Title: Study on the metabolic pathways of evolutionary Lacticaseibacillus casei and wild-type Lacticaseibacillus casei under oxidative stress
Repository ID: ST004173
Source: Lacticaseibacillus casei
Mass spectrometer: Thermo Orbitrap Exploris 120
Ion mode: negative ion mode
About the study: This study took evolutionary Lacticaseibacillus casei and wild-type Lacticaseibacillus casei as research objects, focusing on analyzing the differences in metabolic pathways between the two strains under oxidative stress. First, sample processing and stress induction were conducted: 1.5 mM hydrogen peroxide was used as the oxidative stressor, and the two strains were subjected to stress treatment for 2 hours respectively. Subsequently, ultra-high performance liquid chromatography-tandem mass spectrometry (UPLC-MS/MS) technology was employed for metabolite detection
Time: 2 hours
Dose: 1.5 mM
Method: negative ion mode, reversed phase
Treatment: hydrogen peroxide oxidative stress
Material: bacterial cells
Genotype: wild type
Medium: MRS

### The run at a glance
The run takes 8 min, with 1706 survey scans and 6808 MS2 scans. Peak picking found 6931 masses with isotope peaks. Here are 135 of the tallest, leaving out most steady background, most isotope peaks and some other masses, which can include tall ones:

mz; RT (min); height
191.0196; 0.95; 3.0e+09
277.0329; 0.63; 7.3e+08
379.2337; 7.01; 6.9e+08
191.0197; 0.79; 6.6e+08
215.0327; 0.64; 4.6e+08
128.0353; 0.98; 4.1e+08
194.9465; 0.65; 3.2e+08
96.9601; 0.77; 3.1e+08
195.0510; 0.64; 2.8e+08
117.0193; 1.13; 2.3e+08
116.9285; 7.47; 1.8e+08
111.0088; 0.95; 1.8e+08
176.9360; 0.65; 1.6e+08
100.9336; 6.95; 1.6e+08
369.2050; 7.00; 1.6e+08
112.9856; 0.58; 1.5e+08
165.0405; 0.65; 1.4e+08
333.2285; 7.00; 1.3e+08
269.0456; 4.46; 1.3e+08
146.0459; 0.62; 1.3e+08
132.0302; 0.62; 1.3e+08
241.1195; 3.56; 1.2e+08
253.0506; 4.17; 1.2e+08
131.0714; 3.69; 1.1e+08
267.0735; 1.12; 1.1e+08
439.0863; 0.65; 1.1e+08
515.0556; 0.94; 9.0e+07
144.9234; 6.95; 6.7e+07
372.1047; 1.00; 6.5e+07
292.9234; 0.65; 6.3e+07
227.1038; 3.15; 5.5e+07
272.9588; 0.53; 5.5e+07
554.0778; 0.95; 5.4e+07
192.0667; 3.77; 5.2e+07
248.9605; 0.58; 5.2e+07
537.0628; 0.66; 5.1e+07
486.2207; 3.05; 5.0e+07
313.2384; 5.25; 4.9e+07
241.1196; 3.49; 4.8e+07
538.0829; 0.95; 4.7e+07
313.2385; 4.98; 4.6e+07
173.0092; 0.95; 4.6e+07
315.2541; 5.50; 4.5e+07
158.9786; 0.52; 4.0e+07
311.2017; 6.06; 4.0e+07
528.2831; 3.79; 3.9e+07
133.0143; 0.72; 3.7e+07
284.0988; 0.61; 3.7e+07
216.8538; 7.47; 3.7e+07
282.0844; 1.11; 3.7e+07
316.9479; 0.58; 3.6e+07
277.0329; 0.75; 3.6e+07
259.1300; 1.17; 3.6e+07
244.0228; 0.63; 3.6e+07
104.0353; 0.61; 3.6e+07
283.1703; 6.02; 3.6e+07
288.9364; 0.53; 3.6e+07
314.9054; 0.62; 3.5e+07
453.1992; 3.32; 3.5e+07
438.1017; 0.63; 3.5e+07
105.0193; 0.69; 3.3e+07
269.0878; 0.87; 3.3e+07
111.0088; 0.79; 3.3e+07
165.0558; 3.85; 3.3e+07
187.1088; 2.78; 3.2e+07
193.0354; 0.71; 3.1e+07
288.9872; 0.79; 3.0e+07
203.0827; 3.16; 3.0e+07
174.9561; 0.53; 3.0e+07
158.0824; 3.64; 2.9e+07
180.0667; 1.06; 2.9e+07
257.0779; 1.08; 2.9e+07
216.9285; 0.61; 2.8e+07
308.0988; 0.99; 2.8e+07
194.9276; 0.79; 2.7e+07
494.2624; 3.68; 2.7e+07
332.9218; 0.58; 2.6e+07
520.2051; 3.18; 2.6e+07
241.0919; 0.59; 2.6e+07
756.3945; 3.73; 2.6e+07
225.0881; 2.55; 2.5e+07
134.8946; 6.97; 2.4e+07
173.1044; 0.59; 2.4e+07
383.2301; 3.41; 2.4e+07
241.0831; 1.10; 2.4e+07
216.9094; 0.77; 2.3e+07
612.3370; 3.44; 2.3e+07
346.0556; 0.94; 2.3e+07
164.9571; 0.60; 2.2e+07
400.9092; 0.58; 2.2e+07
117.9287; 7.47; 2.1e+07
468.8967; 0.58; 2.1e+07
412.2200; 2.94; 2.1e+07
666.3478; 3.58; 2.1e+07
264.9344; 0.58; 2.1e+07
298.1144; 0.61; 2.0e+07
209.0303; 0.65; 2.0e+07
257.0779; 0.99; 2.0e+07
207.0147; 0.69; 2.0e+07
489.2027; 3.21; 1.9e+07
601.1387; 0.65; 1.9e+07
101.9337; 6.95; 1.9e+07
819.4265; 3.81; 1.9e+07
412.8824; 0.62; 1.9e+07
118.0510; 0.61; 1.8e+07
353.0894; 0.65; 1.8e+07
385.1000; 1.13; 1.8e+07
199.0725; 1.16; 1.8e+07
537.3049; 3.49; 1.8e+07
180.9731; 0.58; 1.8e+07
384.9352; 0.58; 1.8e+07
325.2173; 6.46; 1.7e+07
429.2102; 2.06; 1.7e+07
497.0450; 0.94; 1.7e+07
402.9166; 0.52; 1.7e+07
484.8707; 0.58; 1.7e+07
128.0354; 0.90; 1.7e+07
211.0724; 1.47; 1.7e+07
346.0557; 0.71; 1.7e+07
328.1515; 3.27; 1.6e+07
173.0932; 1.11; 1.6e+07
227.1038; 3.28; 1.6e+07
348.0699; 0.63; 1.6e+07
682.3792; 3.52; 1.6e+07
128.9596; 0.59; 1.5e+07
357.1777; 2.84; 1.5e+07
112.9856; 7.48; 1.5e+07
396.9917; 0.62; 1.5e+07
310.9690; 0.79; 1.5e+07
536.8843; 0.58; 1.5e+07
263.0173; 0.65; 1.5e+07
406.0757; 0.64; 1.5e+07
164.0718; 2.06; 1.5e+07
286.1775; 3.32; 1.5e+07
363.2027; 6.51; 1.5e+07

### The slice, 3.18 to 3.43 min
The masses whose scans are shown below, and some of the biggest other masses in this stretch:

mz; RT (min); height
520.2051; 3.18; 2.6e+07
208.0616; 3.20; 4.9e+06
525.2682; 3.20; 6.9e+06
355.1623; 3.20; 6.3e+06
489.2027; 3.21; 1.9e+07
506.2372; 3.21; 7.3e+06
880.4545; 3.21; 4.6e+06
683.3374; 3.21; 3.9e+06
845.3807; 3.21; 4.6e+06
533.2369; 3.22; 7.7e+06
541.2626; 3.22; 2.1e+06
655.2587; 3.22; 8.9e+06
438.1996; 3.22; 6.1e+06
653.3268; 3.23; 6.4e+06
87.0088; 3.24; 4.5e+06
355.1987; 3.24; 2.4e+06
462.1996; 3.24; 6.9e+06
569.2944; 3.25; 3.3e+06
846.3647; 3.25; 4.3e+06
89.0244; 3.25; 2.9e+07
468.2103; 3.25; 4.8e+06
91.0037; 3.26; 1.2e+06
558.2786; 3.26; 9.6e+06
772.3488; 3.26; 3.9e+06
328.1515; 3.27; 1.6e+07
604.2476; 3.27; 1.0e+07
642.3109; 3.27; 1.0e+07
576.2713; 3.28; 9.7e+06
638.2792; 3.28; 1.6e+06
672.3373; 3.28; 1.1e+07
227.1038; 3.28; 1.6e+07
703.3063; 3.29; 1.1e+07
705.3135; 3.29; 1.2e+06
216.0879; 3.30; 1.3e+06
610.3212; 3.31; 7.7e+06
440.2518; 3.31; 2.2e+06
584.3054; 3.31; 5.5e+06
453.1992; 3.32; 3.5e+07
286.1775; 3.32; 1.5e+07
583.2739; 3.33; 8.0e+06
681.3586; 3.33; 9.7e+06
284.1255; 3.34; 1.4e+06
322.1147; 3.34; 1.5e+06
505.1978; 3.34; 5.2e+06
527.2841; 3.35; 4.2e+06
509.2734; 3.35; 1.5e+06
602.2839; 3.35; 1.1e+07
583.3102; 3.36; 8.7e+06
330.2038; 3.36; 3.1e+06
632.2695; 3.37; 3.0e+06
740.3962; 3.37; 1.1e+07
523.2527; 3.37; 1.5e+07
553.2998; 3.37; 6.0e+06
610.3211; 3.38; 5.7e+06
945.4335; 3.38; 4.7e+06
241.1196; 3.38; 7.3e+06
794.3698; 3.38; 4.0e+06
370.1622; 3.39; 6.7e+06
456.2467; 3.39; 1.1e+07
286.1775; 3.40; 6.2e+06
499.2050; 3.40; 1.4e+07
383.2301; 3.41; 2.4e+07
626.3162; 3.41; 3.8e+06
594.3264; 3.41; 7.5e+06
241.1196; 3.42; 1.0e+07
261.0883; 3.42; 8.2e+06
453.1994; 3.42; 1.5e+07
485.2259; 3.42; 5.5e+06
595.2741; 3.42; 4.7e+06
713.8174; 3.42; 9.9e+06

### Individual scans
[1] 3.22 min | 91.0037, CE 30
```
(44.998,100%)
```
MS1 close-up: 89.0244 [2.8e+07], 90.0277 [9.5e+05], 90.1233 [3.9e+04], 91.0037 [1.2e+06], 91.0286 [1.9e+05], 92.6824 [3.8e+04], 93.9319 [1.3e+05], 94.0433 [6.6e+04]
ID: Composition C2H3O4-; not identified further. A better scan would help confirm this.
Annotated peaks: 44.998: CHO2-

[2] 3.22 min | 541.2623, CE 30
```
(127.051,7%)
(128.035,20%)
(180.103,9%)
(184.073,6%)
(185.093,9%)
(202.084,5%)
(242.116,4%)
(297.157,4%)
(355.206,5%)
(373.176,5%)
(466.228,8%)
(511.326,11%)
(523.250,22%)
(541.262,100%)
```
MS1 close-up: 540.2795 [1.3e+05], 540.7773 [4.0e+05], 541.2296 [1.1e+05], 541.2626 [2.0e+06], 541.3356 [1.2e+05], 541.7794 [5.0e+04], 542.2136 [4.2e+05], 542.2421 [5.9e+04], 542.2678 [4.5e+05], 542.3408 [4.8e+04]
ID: Composition C23H37N6O9-; not identified further.
Annotated peaks: 541.262: C23H37N6O9- (precursor) | 373.176: C20H25N2O5- | 297.157: C13H21N4O4- | 242.116: C12H18O5-• | 202.084: C7H12N3O4- | 185.093: C8H13N2O3- | 184.073: C7H10N3O3- | 180.103: C10H14NO2- | 128.035: C5H6NO3- | 127.051: C5H7N2O2-

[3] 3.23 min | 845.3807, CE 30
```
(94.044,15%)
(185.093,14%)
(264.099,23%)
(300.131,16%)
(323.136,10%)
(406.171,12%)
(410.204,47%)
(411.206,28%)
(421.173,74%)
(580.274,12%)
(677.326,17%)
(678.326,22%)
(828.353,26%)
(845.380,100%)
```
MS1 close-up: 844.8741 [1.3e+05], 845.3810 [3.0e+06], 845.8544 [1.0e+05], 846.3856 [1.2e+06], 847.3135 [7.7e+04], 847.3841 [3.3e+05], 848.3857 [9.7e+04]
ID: Losses from the precursor: NH3 to 828.353. No confident formula. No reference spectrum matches.

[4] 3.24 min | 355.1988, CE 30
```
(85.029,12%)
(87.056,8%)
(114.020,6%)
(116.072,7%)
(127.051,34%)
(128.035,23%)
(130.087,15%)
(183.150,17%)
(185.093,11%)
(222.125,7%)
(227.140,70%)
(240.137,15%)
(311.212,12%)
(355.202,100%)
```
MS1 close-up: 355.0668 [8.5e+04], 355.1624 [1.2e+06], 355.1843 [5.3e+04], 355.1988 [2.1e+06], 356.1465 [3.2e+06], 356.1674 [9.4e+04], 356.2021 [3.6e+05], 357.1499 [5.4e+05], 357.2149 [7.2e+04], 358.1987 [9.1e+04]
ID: Formula candidates: C16H27N4O5-, score 0.79. Top candidate: [M-H]- of C16H28N4O5. Under C16H27N4O5-: assigned ions: 227.140 C11H19N2O3-, 222.125 C11H16N3O2-, 185.093 C8H13N2O3-, 183.150 C10H19N2O-, 130.087 C6H12NO2-, 128.035 C5H6NO3-, 127.051 C5H7N2O2-, 116.072 C5H10NO2-, 114.020 C4H4NO3-, 87.056 C3H7N2O-, 85.029 C4H5O2-. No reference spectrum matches.

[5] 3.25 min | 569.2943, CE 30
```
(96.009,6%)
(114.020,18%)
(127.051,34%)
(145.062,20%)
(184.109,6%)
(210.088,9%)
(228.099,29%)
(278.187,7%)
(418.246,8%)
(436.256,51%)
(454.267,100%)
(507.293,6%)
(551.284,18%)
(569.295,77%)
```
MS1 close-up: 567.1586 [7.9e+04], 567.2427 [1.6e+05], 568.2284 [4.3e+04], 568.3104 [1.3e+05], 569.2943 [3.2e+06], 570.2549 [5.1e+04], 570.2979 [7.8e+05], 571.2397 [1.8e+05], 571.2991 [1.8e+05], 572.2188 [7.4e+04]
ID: [M-H]- of C25H42N6O9; a weak lead is CCC(C)C(NC(=O)C(N)CCC(=O)O)C(=O)NC(C(=O)N1CCCC1C(=O)NC(CC(N)=O)C(=O)O)C(C)C or something close to it.
Annotated peaks: 569.295: C25H41N6O9- (precursor) | 551.284: C25H39N6O8- | 507.293: C24H39N6O6- | 454.267: C21H36N5O6- | 278.187: C15H24N3O2- | 228.099: C9H14N3O4- | 210.088: C9H12N3O3- | 184.109: C8H14N3O2- | 145.062: C5H9N2O3- | 127.051: C5H7N2O2- | 114.020: C4H4NO3- | 96.009: C4H2NO2-

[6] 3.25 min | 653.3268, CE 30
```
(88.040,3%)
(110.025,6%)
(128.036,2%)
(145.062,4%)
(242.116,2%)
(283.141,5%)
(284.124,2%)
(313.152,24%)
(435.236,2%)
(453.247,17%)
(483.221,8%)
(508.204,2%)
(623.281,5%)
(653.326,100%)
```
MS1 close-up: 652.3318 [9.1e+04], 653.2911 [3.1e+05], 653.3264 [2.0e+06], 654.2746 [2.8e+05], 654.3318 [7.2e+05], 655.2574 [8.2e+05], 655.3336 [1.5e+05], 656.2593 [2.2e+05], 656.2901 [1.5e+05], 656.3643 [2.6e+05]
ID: Tentative composition C28H45N8O10-.
Annotated peaks: 653.326: C28H45N8O10- (precursor) | 623.281: C26H39N8O10- | 483.221: C20H31N6O8- | 453.247: C20H33N6O6- | 313.152: C13H21N4O5- | 284.124: C12H18N3O5- | 283.141: C12H19N4O4- | 242.116: C11H12N7- | 145.062: C5H9N2O3- | 128.036: C5H6NO3- | 110.025: C5H4NO2- | 88.040: C3H6NO2-

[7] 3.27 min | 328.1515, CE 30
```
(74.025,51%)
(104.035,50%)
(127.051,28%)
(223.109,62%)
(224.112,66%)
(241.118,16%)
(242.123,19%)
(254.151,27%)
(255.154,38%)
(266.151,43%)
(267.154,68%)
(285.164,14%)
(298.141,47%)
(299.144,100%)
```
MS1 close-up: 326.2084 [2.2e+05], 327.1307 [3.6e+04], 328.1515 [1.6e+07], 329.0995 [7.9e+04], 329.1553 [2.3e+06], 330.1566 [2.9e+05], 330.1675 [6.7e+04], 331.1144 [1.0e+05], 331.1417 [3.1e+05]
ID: Composition C14H22N3O6-; not identified further. A better scan would help confirm this.

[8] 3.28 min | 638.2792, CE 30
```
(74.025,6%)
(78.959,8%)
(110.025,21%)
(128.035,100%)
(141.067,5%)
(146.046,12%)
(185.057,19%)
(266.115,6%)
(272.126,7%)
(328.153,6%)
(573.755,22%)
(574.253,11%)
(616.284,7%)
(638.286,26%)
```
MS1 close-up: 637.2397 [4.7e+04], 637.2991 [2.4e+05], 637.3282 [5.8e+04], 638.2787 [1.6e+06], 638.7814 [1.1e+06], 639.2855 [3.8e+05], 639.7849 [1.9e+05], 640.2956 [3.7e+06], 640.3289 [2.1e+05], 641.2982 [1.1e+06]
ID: C27H40N7O11-; most likely C27H41N7O11 as [M-H]-. No structure assigned. A better scan would help confirm this.
Annotated peaks: 638.286: C27H40N7O11- (precursor) | 328.153: C15H18N7O2- | 185.057: C7H9N2O4- | 146.046: C5H8NO4- | 141.067: C6H9N2O2- | 128.035: C5H6NO3- | 110.025: C5H4NO2- | 74.025: C2H4NO2-

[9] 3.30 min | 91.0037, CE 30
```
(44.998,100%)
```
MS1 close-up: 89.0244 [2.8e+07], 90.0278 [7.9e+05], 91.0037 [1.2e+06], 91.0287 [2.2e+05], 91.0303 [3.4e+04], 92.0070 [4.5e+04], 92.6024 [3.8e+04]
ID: Composition C2H3O4-; not identified further. A better scan would help confirm this.
Annotated peaks: 44.998: CHO2-

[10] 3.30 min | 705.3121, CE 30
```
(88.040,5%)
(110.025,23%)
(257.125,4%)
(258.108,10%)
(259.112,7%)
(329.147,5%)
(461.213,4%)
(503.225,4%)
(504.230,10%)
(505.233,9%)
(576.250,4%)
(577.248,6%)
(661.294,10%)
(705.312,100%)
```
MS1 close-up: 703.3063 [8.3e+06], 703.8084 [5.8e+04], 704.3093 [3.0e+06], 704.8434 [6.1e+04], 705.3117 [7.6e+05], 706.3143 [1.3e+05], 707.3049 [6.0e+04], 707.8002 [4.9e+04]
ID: Low-mass fragments fit 110.025 C5H4NO2-, 88.040 C3H6NO2-. No confident formula. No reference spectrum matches.

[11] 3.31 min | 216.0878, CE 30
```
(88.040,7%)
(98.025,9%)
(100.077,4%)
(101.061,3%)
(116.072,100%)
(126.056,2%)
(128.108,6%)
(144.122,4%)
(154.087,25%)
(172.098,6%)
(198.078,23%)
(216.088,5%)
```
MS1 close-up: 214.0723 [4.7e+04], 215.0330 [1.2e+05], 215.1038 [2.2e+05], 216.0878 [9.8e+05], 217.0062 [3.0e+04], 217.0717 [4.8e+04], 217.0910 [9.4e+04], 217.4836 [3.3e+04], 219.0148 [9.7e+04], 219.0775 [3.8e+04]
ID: [M-H]- of C9H15NO5; best candidate, uncertain: 2-(3-carboxypropanoylamino)-3-methylbutanoic acid, CC(C)C(NC(=O)CCC(=O)O)C(=O)O.
Ranked candidates for C9H15NO5 [M-H]-: 2-(3-carboxypropanoylamino)-3-methylbutanoic acid, CC(C)C(NC(=O)CCC(=O)O)C(=O)O 67% | N-(3-carboxypropanoyl)-norvaline, CCCC(NC(=O)CCC(=O)O)C(=O)O 8% | other 25%
Annotated peaks: 216.088: C9H14NO5- (precursor) | 198.078: C9H12NO4- | 172.098: C8H14NO3- | 154.087: C8H12NO2- | 128.108: C7H14NO- | 116.072: C5H10NO2- | 98.025: C4H4NO2- | 88.040: C3H6NO2-

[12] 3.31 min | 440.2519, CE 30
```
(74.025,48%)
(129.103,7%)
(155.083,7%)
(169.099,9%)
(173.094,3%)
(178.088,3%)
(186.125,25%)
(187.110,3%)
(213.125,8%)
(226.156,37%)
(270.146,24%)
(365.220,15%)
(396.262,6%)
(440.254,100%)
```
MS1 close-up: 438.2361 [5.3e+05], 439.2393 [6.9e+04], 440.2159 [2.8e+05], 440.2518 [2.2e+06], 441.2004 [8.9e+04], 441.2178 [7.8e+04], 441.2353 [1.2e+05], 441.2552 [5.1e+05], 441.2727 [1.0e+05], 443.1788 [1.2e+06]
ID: Losses from the precursor: CO2 to 396.262, C2H5NO2 to 365.220. Formula candidates: C20H34N5O6-, score 0.63. Top candidate: [M-H]- of C20H35N5O6. Under C20H34N5O6-: assigned product ions: 396.262 C19H34N5O4-, 365.220 C18H29N4O4-, 270.146 C12H20N3O4-, 226.156 C11H20N3O2-, 213.125 C10H17N2O3-, 186.125 C8H16N3O2-, 178.088 C10H12NO2-, 173.094 C7H13N2O3-, 169.099 C8H13N2O2-, 155.083 C7H11N2O2-, 129.103 C6H13N2O-, 74.025 C2H4NO2-. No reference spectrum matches.

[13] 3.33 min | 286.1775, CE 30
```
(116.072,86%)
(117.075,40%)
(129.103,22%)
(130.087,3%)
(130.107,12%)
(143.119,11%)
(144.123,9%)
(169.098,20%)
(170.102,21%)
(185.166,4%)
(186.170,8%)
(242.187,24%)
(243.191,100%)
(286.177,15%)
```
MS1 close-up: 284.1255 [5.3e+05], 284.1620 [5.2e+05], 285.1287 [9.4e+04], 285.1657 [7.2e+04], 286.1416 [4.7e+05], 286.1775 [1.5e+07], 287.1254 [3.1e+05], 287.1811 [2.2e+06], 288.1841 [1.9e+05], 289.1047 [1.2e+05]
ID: Composition C13H24N3O4-; not identified further. May be an in-source fragment.

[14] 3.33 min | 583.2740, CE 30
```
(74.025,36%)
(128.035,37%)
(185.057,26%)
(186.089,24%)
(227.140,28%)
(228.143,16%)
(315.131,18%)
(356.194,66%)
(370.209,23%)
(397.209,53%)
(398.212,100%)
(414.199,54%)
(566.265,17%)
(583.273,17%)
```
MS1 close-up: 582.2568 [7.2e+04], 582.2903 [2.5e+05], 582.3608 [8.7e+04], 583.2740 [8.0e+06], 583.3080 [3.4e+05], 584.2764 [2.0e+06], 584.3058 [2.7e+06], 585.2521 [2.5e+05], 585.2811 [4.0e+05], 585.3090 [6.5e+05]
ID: C25H39N6O10-; most likely C25H40N6O10 as [M-H]-. No structure assigned. A better scan would help confirm this.
Annotated peaks: 583.273: C25H39N6O10- (precursor) | 414.199: C17H28N5O7- | 397.209: C18H29N4O6- | 315.131: C12H19N4O6- | 227.140: C11H19N2O3- | 186.089: C7H12N3O3- | 185.057: C7H9N2O4- | 128.035: C5H6NO3- | 74.025: C2H4NO2-

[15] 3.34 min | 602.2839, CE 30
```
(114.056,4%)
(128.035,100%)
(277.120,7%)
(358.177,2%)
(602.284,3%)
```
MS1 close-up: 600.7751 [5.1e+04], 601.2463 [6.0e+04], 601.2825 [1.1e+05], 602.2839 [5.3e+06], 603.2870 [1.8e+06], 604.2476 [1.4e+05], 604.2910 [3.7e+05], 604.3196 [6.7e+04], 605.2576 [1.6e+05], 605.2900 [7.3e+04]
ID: C29H40N5O9-; most likely C29H41N5O9 as [M-H]-. No structure assigned.
Annotated peaks: 602.284: C29H40N5O9- (precursor) | 277.120: C14H17N2O4- | 128.035: C5H6NO3-

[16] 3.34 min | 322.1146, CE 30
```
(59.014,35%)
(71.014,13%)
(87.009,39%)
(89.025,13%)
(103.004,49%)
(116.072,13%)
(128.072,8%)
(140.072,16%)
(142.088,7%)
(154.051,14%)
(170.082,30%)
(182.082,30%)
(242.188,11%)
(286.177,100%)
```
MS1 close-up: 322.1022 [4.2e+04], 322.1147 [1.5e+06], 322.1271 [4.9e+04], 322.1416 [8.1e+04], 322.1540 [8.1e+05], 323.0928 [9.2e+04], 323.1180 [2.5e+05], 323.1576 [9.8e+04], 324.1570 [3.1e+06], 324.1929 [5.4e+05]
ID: Tentative composition C12H20NO9-.
Annotated peaks: 182.082: C9H12NO3- | 170.082: C8H12NO3- | 154.051: C7H8NO3- | 142.088: C7H12NO2- | 140.072: C7H10NO2- | 128.072: C6H10NO2- | 116.072: C5H10NO2- | 103.004: C3H3O4- | 89.025: C3H5O3- | 87.009: C3H3O3- | 71.014: C3H3O2- | 59.014: C2H3O2-

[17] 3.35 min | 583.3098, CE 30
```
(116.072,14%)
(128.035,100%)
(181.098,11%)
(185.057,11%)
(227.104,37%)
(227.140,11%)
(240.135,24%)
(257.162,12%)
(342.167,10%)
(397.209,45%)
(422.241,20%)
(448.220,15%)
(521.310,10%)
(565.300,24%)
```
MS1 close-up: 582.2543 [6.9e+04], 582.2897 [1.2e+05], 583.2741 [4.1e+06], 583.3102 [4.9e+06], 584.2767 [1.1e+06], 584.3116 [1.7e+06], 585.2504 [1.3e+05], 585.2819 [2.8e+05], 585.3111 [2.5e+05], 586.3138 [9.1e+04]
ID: C26H43N6O9-; most likely C26H44N6O9 as [M-H]-. No structure assigned.
Annotated peaks: 565.300: C26H41N6O8- | 521.310: C25H41N6O6- | 448.220: C21H30N5O6- | 397.209: C18H29N4O6- | 342.167: C15H24N3O6- | 257.162: C11H21N4O3- | 240.135: C11H18N3O3- | 227.140: C11H19N2O3- | 227.104: C10H15N2O4- | 185.057: C7H9N2O4- | 181.098: C9H13N2O2- | 128.035: C5H6NO3- | 116.072: C5H10NO2-

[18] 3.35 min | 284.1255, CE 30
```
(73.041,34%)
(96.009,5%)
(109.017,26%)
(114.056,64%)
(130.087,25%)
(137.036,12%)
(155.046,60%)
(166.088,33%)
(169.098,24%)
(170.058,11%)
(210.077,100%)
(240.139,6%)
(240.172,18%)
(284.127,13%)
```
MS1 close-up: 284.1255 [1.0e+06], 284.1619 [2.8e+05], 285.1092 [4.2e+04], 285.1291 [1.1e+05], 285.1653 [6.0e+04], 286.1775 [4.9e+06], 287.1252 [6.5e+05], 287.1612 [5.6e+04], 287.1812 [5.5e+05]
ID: Tentative composition C12H18N3O5-. May be an in-source fragment.
Annotated peaks: 284.127: C12H18N3O5- (precursor) | 210.077: C10H12NO4- | 170.058: C6H8N3O3- | 169.098: C8H13N2O2- | 166.088: C9H12NO2- | 155.046: C6H7N2O3- | 137.036: C6H5N2O2- | 130.087: C6H12NO2- | 114.056: C5H8NO2- | 109.017: C5H3NO2-• | 96.009: C4H2NO2- | 73.041: C2H5N2O-

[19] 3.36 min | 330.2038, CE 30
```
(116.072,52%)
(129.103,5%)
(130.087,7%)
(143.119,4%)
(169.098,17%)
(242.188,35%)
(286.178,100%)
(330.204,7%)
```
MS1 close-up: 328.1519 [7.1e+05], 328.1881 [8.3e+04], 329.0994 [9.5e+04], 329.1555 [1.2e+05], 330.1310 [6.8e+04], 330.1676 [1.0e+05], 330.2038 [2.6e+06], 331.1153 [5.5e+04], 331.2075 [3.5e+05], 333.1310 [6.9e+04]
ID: C15H28N3O5-; most likely C15H29N3O5 as [M-H]-. No structure assigned.
Ranked candidates for C15H29N3O5 [M-H]-: Leu-Thr-Val, CC(C)CC(N)C(=O)NC(C(=O)NC(C(=O)O)C(C)C)C(C)O 15% | Ile-Thr-Val, CCC(C)C(N)C(=O)NC(C(=O)NC(C(=O)O)C(C)C)C(C)O 11% | other 74%
Annotated peaks: 330.204: C15H28N3O5- (precursor) | 286.178: C13H24N3O4- | 242.188: C12H24N3O2- | 169.098: C8H13N2O2- | 143.119: C7H15N2O- | 130.087: C6H12NO2- | 129.103: C6H13N2O- | 116.072: C5H10NO2-

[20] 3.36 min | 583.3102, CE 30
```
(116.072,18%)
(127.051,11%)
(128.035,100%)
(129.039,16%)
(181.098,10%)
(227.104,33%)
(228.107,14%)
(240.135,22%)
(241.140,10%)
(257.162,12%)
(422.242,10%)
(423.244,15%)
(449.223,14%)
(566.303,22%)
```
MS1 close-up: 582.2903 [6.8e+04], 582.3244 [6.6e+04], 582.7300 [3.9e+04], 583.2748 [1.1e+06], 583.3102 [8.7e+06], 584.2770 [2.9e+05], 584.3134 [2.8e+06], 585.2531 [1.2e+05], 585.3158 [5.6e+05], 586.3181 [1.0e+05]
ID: C26H43N6O9-; most likely C26H44N6O9 as [M-H]-. No structure assigned. Class: Carboxylic acids and derivatives.
Annotated peaks: 422.242: C20H32N5O5- | 257.162: C11H21N4O3- | 240.135: C11H18N3O3- | 227.104: C10H15N2O4- | 181.098: C9H13N2O2- | 128.035: C5H6NO3- | 127.051: C5H7N2O2- | 116.072: C5H10NO2-

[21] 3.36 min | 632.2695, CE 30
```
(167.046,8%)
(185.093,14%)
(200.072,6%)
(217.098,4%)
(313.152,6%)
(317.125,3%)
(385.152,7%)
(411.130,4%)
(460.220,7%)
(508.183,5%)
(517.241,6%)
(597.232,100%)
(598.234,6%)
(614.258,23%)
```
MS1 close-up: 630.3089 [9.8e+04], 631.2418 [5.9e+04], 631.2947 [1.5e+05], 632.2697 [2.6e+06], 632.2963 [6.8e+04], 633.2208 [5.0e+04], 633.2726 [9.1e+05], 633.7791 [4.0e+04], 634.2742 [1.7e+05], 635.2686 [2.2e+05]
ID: C28H38N7O10-; most likely C28H39N7O10 as [M-H]-. No structure assigned.
Ranked candidates for C28H39N7O10 [M-H]-: CC(NC(=O)C1CCCN1C(=O)CNC(=O)C(C)NC(=O)C(Cc1ccccc1)NC(=O)CNC(=O)C(N)CC(=O)O)C(=O)O (in silico) 21% | other 79%
Annotated peaks: 614.258: C28H36N7O9- | 597.232: C28H33N6O9- | 517.241: C24H33N6O7- | 508.183: C25H26N5O7- | 313.152: C13H21N4O5- | 217.098: C12H13N2O2- | 200.072: C12H10NO2- | 185.093: C8H13N2O3- | 167.046: C7H7N2O3-

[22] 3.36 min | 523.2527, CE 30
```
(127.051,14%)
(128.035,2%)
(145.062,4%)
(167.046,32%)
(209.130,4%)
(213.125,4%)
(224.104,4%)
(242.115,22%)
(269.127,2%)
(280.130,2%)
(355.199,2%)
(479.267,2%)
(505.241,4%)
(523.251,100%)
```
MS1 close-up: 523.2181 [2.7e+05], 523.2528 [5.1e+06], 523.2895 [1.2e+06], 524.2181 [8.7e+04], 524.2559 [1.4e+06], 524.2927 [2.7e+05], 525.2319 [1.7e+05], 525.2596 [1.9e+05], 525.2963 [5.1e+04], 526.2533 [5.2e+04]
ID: C23H35N6O8-; most likely C23H36N6O8 as [M-H]-. No structure assigned.
Annotated peaks: 523.251: C23H35N6O8- (precursor) | 505.241: C23H33N6O7- | 355.199: C16H27N4O5- | 280.130: C13H18N3O4- | 242.115: C10H16N3O4- | 224.104: C10H14N3O3- | 213.125: C10H17N2O3- | 209.130: C11H17N2O2- | 167.046: C7H7N2O3- | 145.062: C5H9N2O3- | 128.035: C5H6NO3- | 127.051: C5H7N2O2-

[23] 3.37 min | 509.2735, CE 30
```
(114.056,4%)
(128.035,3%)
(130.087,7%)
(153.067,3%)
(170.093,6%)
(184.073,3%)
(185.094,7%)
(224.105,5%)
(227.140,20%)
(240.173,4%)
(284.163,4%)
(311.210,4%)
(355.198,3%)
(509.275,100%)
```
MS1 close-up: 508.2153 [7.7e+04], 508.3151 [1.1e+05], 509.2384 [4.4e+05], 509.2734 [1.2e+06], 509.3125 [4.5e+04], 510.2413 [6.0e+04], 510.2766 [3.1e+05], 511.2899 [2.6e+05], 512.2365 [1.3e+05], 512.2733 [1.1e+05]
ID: Tentative composition C23H37N6O7-. This ion alone may not settle the call.
Annotated peaks: 509.275: C23H37N6O7- (precursor) | 311.210: C17H29NO4-• | 284.163: C15H24O5-• | 227.140: C11H19N2O3- | 224.105: C12H16O4-• | 185.094: C8H13N2O3- | 184.073: C7H10N3O3- | 170.093: C7H12N3O2- | 153.067: C7H9N2O2- | 130.087: C6H12NO2- | 128.035: C5H6NO3- | 114.056: C5H8NO2-

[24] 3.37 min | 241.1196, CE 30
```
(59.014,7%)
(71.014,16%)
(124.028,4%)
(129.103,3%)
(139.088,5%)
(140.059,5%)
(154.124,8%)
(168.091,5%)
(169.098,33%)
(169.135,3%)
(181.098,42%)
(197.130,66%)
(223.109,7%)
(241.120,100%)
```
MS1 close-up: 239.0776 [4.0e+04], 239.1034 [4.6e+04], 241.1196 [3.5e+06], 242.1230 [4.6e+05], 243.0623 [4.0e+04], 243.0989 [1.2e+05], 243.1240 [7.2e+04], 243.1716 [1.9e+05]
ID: Composition C11H17N2O4-; not identified further. May be an in-source fragment.
Annotated peaks: 241.120: C11H17N2O4- (precursor) | 223.109: C11H15N2O3- | 197.130: C10H17N2O2- | 181.098: C9H13N2O2- | 169.135: C9H17N2O- | 169.098: C8H13N2O2- | 154.124: C9H16NO- | 139.088: C7H11N2O- | 129.103: C6H13N2O- | 71.014: C3H3O2- | 59.014: C2H3O2-

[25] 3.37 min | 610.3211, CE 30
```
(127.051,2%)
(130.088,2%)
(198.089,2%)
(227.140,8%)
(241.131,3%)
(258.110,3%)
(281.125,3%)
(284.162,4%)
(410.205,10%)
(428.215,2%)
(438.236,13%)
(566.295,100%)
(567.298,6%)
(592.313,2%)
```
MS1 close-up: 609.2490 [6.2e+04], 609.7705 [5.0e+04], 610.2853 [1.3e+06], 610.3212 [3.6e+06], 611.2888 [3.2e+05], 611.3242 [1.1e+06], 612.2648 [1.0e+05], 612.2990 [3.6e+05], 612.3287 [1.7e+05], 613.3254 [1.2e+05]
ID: C27H44N7O9-; most likely C27H45N7O9 as [M-H]-. No structure assigned.
Annotated peaks: 566.295: C25H40N7O8- | 438.236: C20H32N5O6- | 410.205: C18H28N5O6- | 227.140: C11H19N2O3-

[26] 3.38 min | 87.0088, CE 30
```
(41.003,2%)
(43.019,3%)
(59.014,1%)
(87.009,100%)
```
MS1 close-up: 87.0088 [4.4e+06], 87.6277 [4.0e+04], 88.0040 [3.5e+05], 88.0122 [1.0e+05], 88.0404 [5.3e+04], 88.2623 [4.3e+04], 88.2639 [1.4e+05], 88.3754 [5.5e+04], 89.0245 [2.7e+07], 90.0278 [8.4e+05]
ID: Composition C3H3O3-; not identified further.
Annotated peaks: 87.009: C3H3O3- (precursor) | 59.014: C2H3O2- | 43.019: C2H3O- | 41.003: C2HO-

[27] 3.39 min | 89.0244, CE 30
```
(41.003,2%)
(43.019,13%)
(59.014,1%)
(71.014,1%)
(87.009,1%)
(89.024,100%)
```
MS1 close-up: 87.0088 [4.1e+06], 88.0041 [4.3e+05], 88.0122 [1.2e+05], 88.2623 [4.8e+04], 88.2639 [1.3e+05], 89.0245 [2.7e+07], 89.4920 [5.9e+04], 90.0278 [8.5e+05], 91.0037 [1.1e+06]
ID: Composition C3H5O3-; not identified further.
Annotated peaks: 89.024: C3H5O3- (precursor) | 71.014: C3H3O2- | 59.014: C2H3O2- | 43.019: C2H3O- | 41.003: C2HO-

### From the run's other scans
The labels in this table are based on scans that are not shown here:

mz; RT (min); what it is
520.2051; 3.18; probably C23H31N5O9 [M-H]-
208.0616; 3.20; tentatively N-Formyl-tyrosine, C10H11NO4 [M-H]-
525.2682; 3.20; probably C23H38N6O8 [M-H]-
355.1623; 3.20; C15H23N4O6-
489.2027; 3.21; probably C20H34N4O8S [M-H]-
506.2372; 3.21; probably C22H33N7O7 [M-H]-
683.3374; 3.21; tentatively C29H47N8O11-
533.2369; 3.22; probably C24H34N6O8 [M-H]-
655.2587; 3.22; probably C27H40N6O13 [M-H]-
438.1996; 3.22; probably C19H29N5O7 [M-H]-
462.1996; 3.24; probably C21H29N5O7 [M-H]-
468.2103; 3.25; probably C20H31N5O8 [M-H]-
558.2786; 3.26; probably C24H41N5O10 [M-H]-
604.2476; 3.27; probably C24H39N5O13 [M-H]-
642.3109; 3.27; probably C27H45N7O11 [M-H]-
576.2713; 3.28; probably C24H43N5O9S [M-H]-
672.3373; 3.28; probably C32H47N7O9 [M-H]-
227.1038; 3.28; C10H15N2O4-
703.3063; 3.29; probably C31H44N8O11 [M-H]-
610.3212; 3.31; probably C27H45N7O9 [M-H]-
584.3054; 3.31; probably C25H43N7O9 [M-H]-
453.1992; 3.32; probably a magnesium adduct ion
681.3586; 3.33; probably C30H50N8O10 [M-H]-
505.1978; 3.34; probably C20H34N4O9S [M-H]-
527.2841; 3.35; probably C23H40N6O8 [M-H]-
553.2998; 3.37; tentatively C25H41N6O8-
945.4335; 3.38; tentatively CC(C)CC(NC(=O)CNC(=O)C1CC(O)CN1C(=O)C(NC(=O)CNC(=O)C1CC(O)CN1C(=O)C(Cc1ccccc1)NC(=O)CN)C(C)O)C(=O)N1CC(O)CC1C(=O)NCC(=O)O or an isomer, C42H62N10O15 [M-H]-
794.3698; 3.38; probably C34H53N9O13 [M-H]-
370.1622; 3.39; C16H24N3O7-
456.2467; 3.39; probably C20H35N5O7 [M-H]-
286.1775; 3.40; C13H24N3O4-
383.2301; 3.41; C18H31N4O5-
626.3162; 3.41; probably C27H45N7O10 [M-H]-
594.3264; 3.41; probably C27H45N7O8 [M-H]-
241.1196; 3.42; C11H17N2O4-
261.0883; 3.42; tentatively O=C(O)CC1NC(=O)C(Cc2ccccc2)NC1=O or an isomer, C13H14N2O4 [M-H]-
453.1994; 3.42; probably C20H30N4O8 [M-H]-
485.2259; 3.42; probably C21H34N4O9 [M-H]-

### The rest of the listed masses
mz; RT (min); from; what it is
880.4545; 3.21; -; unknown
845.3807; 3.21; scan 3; unknown
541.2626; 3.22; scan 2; C23H37N6O9-
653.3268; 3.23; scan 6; tentatively C28H45N8O10-
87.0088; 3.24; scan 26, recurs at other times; C3H3O3- (perhaps background, or a peak's tail)
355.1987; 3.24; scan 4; unknown
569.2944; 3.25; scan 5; tentatively CCC(C)C(NC(=O)C(N)CCC(=O)O)C(=O)NC(C(=O)N1CCCC1C(=O)NC(CC(N)=O)C(=O)O)C(C)C or an isomer, C25H42N6O9 [M-H]-
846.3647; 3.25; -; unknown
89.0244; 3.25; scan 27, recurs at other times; C3H5O3- (perhaps background, or a peak's tail)
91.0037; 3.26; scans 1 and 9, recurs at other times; probably C2H3O4- (perhaps background, or a peak's tail)
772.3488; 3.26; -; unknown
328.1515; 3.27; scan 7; probably C14H22N3O6-
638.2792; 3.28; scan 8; probably C27H41N7O11 [M-H]-
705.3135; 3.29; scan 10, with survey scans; probably an isotope peak of 703.3063
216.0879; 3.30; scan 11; tentatively 2-(3-carboxypropanoylamino)-3-methylbutanoic acid, C9H15NO5 [M-H]-
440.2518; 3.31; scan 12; unknown
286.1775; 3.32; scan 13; probably C13H24N3O4-
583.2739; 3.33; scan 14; probably C25H40N6O10 [M-H]-
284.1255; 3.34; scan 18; tentatively C12H18N3O5-
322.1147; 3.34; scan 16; tentatively C12H20NO9-
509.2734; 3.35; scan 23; tentatively C23H37N6O7-
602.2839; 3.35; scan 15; probably C29H41N5O9 [M-H]-
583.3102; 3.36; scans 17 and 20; probably C26H44N6O9 [M-H]-
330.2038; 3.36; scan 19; probably C15H29N3O5 [M-H]-
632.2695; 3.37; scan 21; probably C28H39N7O10 [M-H]-
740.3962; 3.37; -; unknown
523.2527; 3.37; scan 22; probably C23H36N6O8 [M-H]-
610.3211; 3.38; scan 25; probably C27H45N7O9 [M-H]-
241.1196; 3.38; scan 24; C11H17N2O4-
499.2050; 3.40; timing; probably [M+HCOO]- of the molecule that gives 453.1994 (C20H30N4O8)
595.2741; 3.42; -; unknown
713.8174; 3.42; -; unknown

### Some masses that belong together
- At 3.42 min, 2 masses probably come from one molecule, C20H30N4O8: 453.1994 [M-H]- and 499.2050 [M+HCOO]-.